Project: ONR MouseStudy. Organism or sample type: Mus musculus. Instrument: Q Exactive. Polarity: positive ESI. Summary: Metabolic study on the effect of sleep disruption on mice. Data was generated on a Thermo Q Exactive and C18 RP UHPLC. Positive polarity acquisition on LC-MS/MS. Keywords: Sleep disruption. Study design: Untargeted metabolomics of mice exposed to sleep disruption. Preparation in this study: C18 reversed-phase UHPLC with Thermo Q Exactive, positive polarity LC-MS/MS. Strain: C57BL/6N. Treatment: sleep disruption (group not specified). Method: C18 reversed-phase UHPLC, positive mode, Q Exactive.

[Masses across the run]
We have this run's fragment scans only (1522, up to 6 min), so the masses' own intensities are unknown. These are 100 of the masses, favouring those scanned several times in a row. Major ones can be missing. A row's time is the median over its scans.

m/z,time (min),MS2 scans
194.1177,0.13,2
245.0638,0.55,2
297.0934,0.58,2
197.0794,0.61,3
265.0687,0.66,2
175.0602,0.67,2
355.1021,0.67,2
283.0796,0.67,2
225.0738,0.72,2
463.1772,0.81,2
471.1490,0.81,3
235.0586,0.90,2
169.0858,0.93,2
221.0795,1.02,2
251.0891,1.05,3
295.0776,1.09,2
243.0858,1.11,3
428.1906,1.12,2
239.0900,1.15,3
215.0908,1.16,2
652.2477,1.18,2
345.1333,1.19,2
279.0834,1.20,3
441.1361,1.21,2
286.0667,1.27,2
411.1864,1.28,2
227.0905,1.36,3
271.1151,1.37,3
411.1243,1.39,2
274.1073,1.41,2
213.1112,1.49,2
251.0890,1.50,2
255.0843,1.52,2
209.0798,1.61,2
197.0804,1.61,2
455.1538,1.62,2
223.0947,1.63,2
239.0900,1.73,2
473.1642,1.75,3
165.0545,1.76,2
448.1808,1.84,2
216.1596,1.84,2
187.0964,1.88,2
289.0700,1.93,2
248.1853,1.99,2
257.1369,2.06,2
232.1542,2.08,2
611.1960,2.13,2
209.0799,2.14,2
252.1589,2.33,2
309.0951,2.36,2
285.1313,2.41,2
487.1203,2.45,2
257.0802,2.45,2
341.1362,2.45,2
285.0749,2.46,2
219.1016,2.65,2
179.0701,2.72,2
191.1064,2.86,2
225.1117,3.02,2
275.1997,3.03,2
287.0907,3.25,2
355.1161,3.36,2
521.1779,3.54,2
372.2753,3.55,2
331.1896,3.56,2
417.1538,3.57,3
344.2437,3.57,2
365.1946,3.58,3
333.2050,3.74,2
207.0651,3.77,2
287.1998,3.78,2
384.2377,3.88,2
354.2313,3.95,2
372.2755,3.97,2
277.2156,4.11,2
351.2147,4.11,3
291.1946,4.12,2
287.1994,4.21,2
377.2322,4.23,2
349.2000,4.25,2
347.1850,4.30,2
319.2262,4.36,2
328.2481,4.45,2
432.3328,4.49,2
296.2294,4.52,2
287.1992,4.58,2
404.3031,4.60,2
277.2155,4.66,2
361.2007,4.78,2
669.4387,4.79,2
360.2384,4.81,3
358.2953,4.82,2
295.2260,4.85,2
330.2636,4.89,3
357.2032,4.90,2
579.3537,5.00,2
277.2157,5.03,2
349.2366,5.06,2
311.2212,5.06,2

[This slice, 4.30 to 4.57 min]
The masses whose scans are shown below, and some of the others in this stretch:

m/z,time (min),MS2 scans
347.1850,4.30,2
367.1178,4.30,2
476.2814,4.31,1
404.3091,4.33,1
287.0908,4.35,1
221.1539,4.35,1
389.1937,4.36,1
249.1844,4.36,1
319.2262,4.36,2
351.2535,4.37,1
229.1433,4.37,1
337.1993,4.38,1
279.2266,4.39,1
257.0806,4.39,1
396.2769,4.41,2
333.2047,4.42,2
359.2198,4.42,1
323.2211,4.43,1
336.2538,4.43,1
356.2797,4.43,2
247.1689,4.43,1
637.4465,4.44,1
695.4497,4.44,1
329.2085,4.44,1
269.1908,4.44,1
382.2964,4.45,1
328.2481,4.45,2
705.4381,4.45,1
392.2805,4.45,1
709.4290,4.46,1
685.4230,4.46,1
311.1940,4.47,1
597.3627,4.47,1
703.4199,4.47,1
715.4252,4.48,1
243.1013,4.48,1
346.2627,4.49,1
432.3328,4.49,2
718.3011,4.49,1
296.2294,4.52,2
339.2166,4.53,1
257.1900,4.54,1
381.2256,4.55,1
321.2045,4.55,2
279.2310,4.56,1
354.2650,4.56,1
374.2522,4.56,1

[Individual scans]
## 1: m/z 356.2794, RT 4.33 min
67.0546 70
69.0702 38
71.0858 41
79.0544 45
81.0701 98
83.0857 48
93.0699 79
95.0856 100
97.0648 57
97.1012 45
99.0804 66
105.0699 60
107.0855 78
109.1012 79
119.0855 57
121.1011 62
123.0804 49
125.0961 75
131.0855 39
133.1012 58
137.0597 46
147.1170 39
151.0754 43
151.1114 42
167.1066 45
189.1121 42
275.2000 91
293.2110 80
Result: Best ion formula, uncertain: C20H38NO4+. Estimated probability 0.85.
Annotated peaks:
- m/z 293.2110 C18H29O3+
- m/z 275.2000 C18H27O2+
- m/z 189.1121 C9H17O4+
- m/z 167.1066 C10H15O2+
- m/z 151.1114 C10H15O+
- m/z 151.0754 C9H11O2+
- m/z 147.1170 C11H15+
- m/z 137.0597 C8H9O2+
- m/z 133.1012 C10H13+
- m/z 131.0855 C10H11+
- m/z 125.0961 C8H13O+
- m/z 123.0804 C8H11O+
- m/z 121.1011 C9H13+
- m/z 119.0855 C9H11+
- m/z 109.1012 C8H13+
- m/z 107.0855 C8H11+
- m/z 105.0699 C8H9+
- m/z 99.0804 C6H11O+
- m/z 97.1012 C7H13+
- m/z 97.0648 C6H9O+
- m/z 95.0856 C7H11+
- m/z 93.0699 C7H9+
- m/z 83.0857 C6H11+
- m/z 81.0701 C6H9+
- m/z 79.0544 C6H7+
- m/z 71.0858 C5H11+
- m/z 69.0702 C5H9+
- m/z 67.0546 C5H7+

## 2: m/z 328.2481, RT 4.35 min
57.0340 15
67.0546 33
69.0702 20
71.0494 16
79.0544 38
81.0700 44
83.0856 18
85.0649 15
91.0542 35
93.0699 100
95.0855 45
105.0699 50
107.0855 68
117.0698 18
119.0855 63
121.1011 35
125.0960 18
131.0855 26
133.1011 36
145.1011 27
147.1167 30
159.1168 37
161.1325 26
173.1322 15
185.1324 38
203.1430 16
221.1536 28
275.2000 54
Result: Likely formula C18H30O4 ([M+NH4]+, ion C18H34NO4+). Estimated probability 0.99.
Annotated peaks:
- m/z 275.2000 C18H27O2+
- m/z 173.1322 C13H17+
- m/z 161.1325 C12H17+
- m/z 159.1168 C12H15+
- m/z 147.1167 C11H15+
- m/z 145.1011 C11H13+
- m/z 133.1011 C10H13+
- m/z 131.0855 C10H11+
- m/z 125.0960 C8H13O+
- m/z 121.1011 C9H13+
- m/z 119.0855 C9H11+
- m/z 117.0698 C9H9+
- m/z 107.0855 C8H11+
- m/z 105.0699 C8H9+
- m/z 95.0855 C7H11+
- m/z 93.0699 C7H9+
- m/z 91.0542 C7H7+
- m/z 85.0649 C5H9O+
- m/z 83.0856 C6H11+
- m/z 81.0700 C6H9+
- m/z 79.0544 C6H7+
- m/z 71.0494 C4H7O+
- m/z 69.0702 C5H9+
- m/z 67.0546 C5H7+
- m/z 57.0340 C3H5O+

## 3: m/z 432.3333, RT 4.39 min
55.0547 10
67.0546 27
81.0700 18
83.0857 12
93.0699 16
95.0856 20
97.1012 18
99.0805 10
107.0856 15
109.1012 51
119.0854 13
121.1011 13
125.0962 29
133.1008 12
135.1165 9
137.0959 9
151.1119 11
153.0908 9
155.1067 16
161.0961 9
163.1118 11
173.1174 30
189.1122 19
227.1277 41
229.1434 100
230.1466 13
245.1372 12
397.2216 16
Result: Best ion formula, uncertain: C23H46NO6+. A better scan would help confirm this. Estimated probability 0.77.
Annotated peaks:
- m/z 245.1372 C12H21O5+
- m/z 229.1434 C12H21O4+
- m/z 227.1277 C12H19O4+
- m/z 189.1122 C9H17O4+
- m/z 173.1174 C9H17O3+
- m/z 163.1118 C11H15O+
- m/z 161.0961 C11H13O+
- m/z 155.1067 C9H15O2+
- m/z 153.0908 C9H13O2+
- m/z 151.1119 C10H15O+
- m/z 137.0959 C9H13O+
- m/z 135.1165 C10H15+
- m/z 133.1008 C10H13+
- m/z 125.0962 C8H13O+
- m/z 121.1011 C9H13+
- m/z 119.0854 C9H11+
- m/z 109.1012 C8H13+
- m/z 107.0856 C8H11+
- m/z 99.0805 C6H11O+
- m/z 97.1012 C7H13+
- m/z 95.0856 C7H11+
- m/z 93.0699 C7H9+
- m/z 83.0857 C6H11+
- m/z 81.0700 C6H9+
- m/z 67.0546 C5H7+
- m/z 55.0547 C4H7+

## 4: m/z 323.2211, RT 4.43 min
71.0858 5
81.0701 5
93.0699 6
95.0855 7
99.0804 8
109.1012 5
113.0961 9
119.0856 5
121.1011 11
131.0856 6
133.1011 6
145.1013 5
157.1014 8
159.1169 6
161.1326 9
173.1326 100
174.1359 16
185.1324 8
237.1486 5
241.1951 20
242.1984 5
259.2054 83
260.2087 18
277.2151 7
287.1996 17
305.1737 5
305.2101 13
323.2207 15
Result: Ion formula C19H31O4+; adduct and structure open. Estimated probability 0.99.
Annotated peaks:
- m/z 323.2207 C19H31O4+ (precursor)
- m/z 305.2101 C19H29O3+
- m/z 287.1996 C19H27O2+
- m/z 277.2151 C18H29O2+
- m/z 259.2054 C18H27O+
- m/z 241.1951 C18H25+
- m/z 237.1486 C14H21O3+
- m/z 173.1326 C13H17+
- m/z 161.1326 C12H17+
- m/z 159.1169 C12H15+
- m/z 157.1014 C12H13+
- m/z 145.1013 C11H13+
- m/z 133.1011 C10H13+
- m/z 131.0856 C10H11+
- m/z 121.1011 C9H13+
- m/z 119.0856 C9H11+
- m/z 113.0961 C7H13O+
- m/z 109.1012 C8H13+
- m/z 99.0804 C6H11O+
- m/z 95.0855 C7H11+
- m/z 93.0699 C7H9+
- m/z 81.0701 C6H9+
- m/z 71.0858 C5H11+

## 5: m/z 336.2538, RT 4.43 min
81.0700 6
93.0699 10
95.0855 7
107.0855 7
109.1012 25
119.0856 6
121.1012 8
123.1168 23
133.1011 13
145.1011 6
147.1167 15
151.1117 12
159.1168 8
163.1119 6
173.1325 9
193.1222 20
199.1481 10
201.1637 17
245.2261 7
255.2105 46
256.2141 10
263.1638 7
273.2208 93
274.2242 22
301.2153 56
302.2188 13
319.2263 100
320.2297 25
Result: Likely formula C20H30O3 ([M+NH4]+, ion C20H34NO3+). Estimated probability 0.98. Likely class: Prenol lipids.
Annotated peaks:
- m/z 319.2263 C20H31O3+
- m/z 301.2153 C20H29O2+
- m/z 273.2208 C19H29O+
- m/z 263.1638 C16H23O3+
- m/z 255.2105 C19H27+
- m/z 245.2261 C18H29+
- m/z 201.1637 C15H21+
- m/z 193.1222 C12H17O2+
- m/z 173.1325 C13H17+
- m/z 163.1119 C11H15O+
- m/z 159.1168 C12H15+
- m/z 151.1117 C10H15O+
- m/z 147.1167 C11H15+
- m/z 145.1011 C11H13+
- m/z 133.1011 C10H13+
- m/z 123.1168 C9H15+
- m/z 121.1012 C9H13+
- m/z 119.0856 C9H11+
- m/z 109.1012 C8H13+
- m/z 107.0855 C8H11+
- m/z 95.0855 C7H11+
- m/z 93.0699 C7H9+
- m/z 81.0700 C6H9+
Possible structures for C20H30O3 [M+NH4]+ (probability):
- Isosteviol, CC12CCC3C(CCC4C(C)(C(=O)O)CCCC34C)(CC1=O)C2: 0.45
- CC(C)C1=CC2(O)CCC3C(C)(C)CCCC34C(=O)OC24CC1: 0.05
- other: 0.50

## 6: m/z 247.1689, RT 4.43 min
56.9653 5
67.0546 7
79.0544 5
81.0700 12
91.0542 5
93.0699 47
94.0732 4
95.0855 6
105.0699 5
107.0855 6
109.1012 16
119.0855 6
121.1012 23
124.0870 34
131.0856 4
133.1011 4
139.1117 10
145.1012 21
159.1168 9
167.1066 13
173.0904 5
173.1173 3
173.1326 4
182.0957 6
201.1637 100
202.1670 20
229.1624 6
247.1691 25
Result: Likely formula C16H22O2 ([M+H]+, ion C16H23O2+). Estimated probability 0.85.
Annotated peaks:
- m/z 247.1691 C16H23O2+ (precursor)
- m/z 201.1637 C15H21+
- m/z 167.1066 C10H15O2+
- m/z 159.1168 C12H15+
- m/z 145.1012 C11H13+
- m/z 139.1117 C9H15O+
- m/z 121.1012 C9H13+
- m/z 119.0855 C9H11+
- m/z 109.1012 C8H13+
- m/z 107.0855 C8H11+
- m/z 105.0699 C8H9+
- m/z 95.0855 C7H11+
- m/z 93.0699 C7H9+
- m/z 91.0542 C7H7+
- m/z 81.0700 C6H9+
- m/z 79.0544 C6H7+
- m/z 67.0546 C5H7+

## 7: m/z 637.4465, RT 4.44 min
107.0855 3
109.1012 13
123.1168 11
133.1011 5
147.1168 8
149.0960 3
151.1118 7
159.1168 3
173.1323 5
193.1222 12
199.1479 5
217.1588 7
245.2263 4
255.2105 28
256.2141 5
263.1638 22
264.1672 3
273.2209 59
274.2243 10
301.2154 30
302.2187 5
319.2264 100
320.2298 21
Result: Appears at about the same time as scan 5, and the two masses fit one molecule, C20H30O3, as [M+NH4]+ there and [2M+H]+ here. That would make the ion C40H61O6+.
Annotated peaks:
- m/z 319.2264 C20H31O3+
- m/z 301.2154 C20H29O2+
- m/z 273.2209 C19H29O+
- m/z 263.1638 C16H23O3+
- m/z 255.2105 C19H27+
- m/z 217.1588 C15H21O+
- m/z 199.1479 C15H19+
- m/z 193.1222 C12H17O2+
- m/z 173.1323 C13H17+
- m/z 151.1118 C10H15O+
- m/z 147.1168 C11H15+
- m/z 133.1011 C10H13+
- m/z 123.1168 C9H15+
- m/z 109.1012 C8H13+

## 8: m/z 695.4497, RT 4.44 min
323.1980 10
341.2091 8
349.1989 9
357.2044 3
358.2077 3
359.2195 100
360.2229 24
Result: Ion formula C40H64NaO8+; adduct and structure open. A better scan would help confirm this. Estimated probability 0.94.
Annotated peaks:
- m/z 323.1980 C20H28NaO2+

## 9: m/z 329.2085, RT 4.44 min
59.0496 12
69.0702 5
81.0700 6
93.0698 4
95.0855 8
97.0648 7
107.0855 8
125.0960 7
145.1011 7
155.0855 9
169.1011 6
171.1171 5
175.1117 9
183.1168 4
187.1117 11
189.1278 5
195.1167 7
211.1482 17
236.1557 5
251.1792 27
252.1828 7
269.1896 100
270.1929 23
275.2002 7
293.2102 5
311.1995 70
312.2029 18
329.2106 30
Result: Likely formula C21H28O3 ([M+H]+, ion C21H29O3+). Estimated probability 0.76.
Annotated peaks:
- m/z 329.2106 C21H29O3+ (precursor)
- m/z 311.1995 C21H27O2+
- m/z 275.2002 C18H27O2+
- m/z 269.1896 C19H25O+
- m/z 251.1792 C19H23+
- m/z 211.1482 C16H19+
- m/z 195.1167 C15H15+
- m/z 189.1278 C13H17O+
- m/z 187.1117 C13H15O+
- m/z 183.1168 C14H15+
- m/z 175.1117 C12H15O+
- m/z 171.1171 C13H15+
- m/z 169.1011 C13H13+
- m/z 155.0855 C12H11+
- m/z 145.1011 C11H13+
- m/z 125.0960 C8H13O+
- m/z 107.0855 C8H11+
- m/z 97.0648 C6H9O+
- m/z 95.0855 C7H11+
- m/z 93.0698 C7H9+
- m/z 81.0700 C6H9+
- m/z 69.0702 C5H9+
- m/z 59.0496 C3H7O+

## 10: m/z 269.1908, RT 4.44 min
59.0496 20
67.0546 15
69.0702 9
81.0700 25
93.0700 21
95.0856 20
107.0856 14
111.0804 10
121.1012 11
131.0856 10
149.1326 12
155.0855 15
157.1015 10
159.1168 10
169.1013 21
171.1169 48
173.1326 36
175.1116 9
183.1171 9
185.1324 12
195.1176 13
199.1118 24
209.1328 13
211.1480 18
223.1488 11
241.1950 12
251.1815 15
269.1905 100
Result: Best ion formula, uncertain: C19H25O+. Estimated probability 0.79.
Annotated peaks:
- m/z 269.1905 C19H25O+ (precursor)
- m/z 241.1950 C18H25+
- m/z 223.1488 C17H19+
- m/z 211.1480 C16H19+
- m/z 209.1328 C16H17+
- m/z 199.1118 C14H15O+
- m/z 195.1176 C15H15+
- m/z 185.1324 C14H17+
- m/z 183.1171 C14H15+
- m/z 175.1116 C12H15O+
- m/z 173.1326 C13H17+
- m/z 171.1169 C13H15+
- m/z 169.1013 C13H13+
- m/z 159.1168 C12H15+
- m/z 157.1015 C12H13+
- m/z 155.0855 C12H11+
- m/z 149.1326 C11H17+
- m/z 131.0856 C10H11+
- m/z 121.1012 C9H13+
- m/z 111.0804 C7H11O+
- m/z 107.0856 C8H11+
- m/z 95.0856 C7H11+
- m/z 93.0700 C7H9+
- m/z 81.0700 C6H9+
- m/z 69.0702 C5H9+
- m/z 67.0546 C5H7+
- m/z 59.0496 C3H7O+

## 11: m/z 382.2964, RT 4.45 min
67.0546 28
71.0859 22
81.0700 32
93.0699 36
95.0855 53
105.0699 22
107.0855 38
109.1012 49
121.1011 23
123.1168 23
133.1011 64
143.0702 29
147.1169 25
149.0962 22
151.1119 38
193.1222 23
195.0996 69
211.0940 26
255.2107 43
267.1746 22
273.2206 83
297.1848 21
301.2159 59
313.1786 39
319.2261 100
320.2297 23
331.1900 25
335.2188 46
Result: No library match. No formula scored well. Fragments with one fitting formula: 151.1119 C10H15O+, 147.1169 C11H15+, 133.1011 C10H13+, 123.1168 C9H15+, 121.1011 C9H13+, 109.1012 C8H13+, 107.0855 C8H11+, 105.0699 C8H9+, 95.0855 C7H11+, 93.0699 C7H9+, 81.0700 C6H9+, 71.0859 C5H11+, 67.0546 C5H7+.

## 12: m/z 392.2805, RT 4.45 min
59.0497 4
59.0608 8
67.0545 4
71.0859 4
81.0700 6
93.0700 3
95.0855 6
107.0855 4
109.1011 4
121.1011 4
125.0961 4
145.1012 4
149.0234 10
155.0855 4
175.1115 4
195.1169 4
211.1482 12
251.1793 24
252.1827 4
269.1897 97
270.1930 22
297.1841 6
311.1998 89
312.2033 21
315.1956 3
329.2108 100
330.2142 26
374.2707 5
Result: Likely formula C23H34O4 ([M+NH4]+, ion C23H38NO4+). Estimated probability 0.81.
Annotated peaks:
- m/z 374.2707 C23H36NO3+
- m/z 329.2108 C21H29O3+
- m/z 311.1998 C21H27O2+
- m/z 297.1841 C20H25O2+
- m/z 211.1482 C16H19+
- m/z 155.0855 C12H11+
- m/z 149.0234 C8H5O3+
- m/z 145.1012 C11H13+
- m/z 125.0961 C8H13O+
- m/z 121.1011 C9H13+
- m/z 109.1011 C8H13+
- m/z 107.0855 C8H11+
- m/z 95.0855 C7H11+
- m/z 81.0700 C6H9+
- m/z 71.0859 C5H11+
- m/z 67.0545 C5H7+
- m/z 59.0497 C3H7O+

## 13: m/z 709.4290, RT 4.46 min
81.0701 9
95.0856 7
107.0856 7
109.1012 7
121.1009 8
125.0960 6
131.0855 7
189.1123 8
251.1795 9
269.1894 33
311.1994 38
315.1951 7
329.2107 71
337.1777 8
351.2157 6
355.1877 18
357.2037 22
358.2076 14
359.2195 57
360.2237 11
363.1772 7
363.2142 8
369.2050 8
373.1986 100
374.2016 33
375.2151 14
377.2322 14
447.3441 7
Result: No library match. No formula scored well. Fragments with one fitting formula: 131.0855 C10H11+, 121.1009 C9H13+, 109.1012 C8H13+, 107.0856 C8H11+, 95.0856 C7H11+, 81.0701 C6H9+.

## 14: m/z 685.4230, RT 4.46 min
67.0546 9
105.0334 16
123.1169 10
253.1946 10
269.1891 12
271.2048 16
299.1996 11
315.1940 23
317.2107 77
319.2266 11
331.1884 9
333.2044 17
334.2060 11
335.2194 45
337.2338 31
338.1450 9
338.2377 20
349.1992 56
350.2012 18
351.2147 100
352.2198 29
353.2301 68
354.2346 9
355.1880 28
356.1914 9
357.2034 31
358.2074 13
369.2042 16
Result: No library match. No formula scored well. Fragments with one fitting formula: 123.1169 C9H15+, 67.0546 C5H7+.

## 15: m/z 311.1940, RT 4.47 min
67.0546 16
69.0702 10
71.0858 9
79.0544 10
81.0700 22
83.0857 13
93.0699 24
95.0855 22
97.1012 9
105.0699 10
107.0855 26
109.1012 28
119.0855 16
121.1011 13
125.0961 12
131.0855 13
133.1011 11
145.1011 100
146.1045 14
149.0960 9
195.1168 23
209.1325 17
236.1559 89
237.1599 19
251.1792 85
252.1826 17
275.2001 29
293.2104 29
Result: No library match. No formula scored well. Fragments with one fitting formula: 109.1012 C8H13+, 107.0855 C8H11+, 105.0699 C8H9+, 97.1012 C7H13+, 95.0855 C7H11+, 93.0699 C7H9+, 83.0857 C6H11+, 81.0700 C6H9+, 79.0544 C6H7+, 71.0858 C5H11+, 69.0702 C5H9+, 67.0546 C5H7+.

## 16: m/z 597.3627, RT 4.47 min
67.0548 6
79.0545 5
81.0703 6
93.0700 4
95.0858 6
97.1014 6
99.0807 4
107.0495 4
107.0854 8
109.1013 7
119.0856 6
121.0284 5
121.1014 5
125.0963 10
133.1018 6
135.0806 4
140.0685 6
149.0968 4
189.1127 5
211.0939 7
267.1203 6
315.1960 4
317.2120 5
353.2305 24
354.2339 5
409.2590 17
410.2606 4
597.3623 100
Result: Likely formula C30H54O10 ([M+Na]+, ion C30H54NaO10+). A better scan would help confirm this. Estimated probability 0.77.
Annotated peaks:
- m/z 597.3623 C30H54NaO10+ (precursor)
- m/z 409.2590 C23H37O6+
- m/z 317.2120 C20H29O3+
- m/z 315.1960 C20H27O3+
- m/z 267.1203 C12H20NaO5+
- m/z 211.0939 C9H16NaO4+
- m/z 189.1127 C9H17O4+
- m/z 149.0968 C10H13O+
- m/z 135.0806 C9H11O+
- m/z 133.1018 C10H13+
- m/z 125.0963 C8H13O+
- m/z 121.1014 C9H13+
- m/z 121.0284 C7H5O2+
- m/z 119.0856 C9H11+
- m/z 109.1013 C8H13+
- m/z 107.0854 C8H11+
- m/z 107.0495 C7H7O+
- m/z 99.0807 C6H11O+
- m/z 97.1014 C7H13+
- m/z 95.0858 C7H11+
- m/z 93.0700 C7H9+
- m/z 81.0703 C6H9+
- m/z 79.0545 C6H7+
- m/z 67.0548 C5H7+

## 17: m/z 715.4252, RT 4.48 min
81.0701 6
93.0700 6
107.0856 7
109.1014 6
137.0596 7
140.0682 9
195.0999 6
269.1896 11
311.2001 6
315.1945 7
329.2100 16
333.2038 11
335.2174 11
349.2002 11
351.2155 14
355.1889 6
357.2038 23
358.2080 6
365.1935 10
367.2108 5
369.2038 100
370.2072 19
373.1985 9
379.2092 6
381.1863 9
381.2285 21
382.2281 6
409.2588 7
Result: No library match. No formula scored well. Fragments with one fitting formula: 109.1014 C8H13+, 107.0856 C8H11+, 93.0700 C7H9+, 81.0701 C6H9+.

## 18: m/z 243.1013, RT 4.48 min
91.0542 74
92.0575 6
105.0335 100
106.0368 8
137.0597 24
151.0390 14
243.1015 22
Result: Ion formula C15H15O3+; adduct and structure open. Estimated probability 1.00.
Annotated peaks:
- m/z 243.1015 C15H15O3+ (precursor)
- m/z 151.0390 C8H7O3+
- m/z 137.0597 C8H9O2+
- m/z 105.0335 C7H5O+
- m/z 91.0542 C7H7+

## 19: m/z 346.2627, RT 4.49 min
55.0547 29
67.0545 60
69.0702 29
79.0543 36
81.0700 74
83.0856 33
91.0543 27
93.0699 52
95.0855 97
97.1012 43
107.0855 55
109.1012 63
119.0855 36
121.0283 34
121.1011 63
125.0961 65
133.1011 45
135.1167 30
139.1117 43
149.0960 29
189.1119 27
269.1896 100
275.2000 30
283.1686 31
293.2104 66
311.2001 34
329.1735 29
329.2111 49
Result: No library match. No formula scored well. Fragments with one fitting formula: 135.1167 C10H15+, 133.1011 C10H13+, 121.1011 C9H13+, 119.0855 C9H11+, 109.1012 C8H13+, 107.0855 C8H11+, 97.1012 C7H13+, 95.0855 C7H11+, 93.0699 C7H9+, 91.0543 C7H7+, 83.0856 C6H11+, 81.0700 C6H9+, 79.0543 C6H7+, 69.0702 C5H9+, 67.0545 C5H7+, 55.0547 C4H7+. Possible markers: 91.0543 (benzyl or tropylium).

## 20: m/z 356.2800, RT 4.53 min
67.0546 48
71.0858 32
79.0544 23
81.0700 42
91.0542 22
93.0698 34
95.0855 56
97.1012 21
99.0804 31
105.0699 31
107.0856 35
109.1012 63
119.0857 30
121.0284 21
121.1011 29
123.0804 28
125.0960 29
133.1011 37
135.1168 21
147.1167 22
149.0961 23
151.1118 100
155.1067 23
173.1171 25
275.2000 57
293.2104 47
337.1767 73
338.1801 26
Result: Likely formula C20H34O4 ([M+NH4]+, ion C20H38NO4+). Estimated probability 0.89.
Annotated peaks:
- m/z 293.2104 C18H29O3+
- m/z 275.2000 C18H27O2+
- m/z 173.1171 C9H17O3+
- m/z 155.1067 C9H15O2+
- m/z 151.1118 C10H15O+
- m/z 149.0961 C10H13O+
- m/z 147.1167 C11H15+
- m/z 135.1168 C10H15+
- m/z 133.1011 C10H13+
- m/z 125.0960 C8H13O+
- m/z 123.0804 C8H11O+
- m/z 121.1011 C9H13+
- m/z 121.0284 C7H5O2+
- m/z 119.0857 C9H11+
- m/z 109.1012 C8H13+
- m/z 107.0856 C8H11+
- m/z 105.0699 C8H9+
- m/z 99.0804 C6H11O+
- m/z 97.1012 C7H13+
- m/z 95.0855 C7H11+
- m/z 93.0698 C7H9+
- m/z 91.0542 C7H7+
- m/z 81.0700 C6H9+
- m/z 79.0544 C6H7+
- m/z 71.0858 C5H11+
- m/z 67.0546 C5H7+

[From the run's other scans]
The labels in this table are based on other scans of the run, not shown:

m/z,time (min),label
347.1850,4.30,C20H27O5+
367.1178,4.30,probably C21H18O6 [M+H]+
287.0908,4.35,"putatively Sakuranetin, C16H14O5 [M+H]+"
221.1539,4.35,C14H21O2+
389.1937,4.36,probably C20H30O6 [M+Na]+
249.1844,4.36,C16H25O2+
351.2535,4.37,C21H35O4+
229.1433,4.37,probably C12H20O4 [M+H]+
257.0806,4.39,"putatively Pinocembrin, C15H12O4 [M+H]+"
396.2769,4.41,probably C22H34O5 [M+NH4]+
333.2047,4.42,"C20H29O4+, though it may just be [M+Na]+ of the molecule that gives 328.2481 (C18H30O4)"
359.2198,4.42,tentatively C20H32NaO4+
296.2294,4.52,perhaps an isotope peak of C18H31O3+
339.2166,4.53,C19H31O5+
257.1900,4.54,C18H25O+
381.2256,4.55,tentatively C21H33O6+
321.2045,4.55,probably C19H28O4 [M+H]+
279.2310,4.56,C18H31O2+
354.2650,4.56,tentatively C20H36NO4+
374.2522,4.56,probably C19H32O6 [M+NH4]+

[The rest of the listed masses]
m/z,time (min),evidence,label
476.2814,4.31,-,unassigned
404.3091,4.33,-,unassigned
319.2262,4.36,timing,probably [M+H]+ of the molecule that gives 336.2538 (C20H30O3)
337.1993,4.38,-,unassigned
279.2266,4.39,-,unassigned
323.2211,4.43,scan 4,C19H31O4+
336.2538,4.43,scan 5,probably C20H30O3 [M+NH4]+
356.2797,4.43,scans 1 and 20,probably C20H34O4 [M+NH4]+
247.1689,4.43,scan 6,probably C16H22O2 [M+H]+
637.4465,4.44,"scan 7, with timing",probably [2M+H]+ of the molecule that gives 336.2538 (C20H30O3)
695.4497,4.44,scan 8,probably C40H64NaO8+
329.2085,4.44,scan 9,probably C21H28O3 [M+H]+
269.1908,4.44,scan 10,tentatively C19H25O+
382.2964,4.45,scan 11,unassigned
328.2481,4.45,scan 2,probably C18H30O4 [M+NH4]+
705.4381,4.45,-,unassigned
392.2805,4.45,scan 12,probably C23H34O4 [M+NH4]+
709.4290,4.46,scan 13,unassigned
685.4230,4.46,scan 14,unassigned
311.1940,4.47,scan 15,unassigned
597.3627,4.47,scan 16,probably C30H54O10 [M+Na]+
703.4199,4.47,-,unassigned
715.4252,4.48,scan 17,unassigned
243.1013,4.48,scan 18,C15H15O3+
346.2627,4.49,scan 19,unassigned
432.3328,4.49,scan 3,tentatively C23H46NO6+
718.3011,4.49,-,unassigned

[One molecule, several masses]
- At 4.43 min, 3 masses probably come from one molecule, C20H30O3: 336.2538 [M+NH4]+, 319.2262 [M+H]+ and 637.4465 [2M+H]+.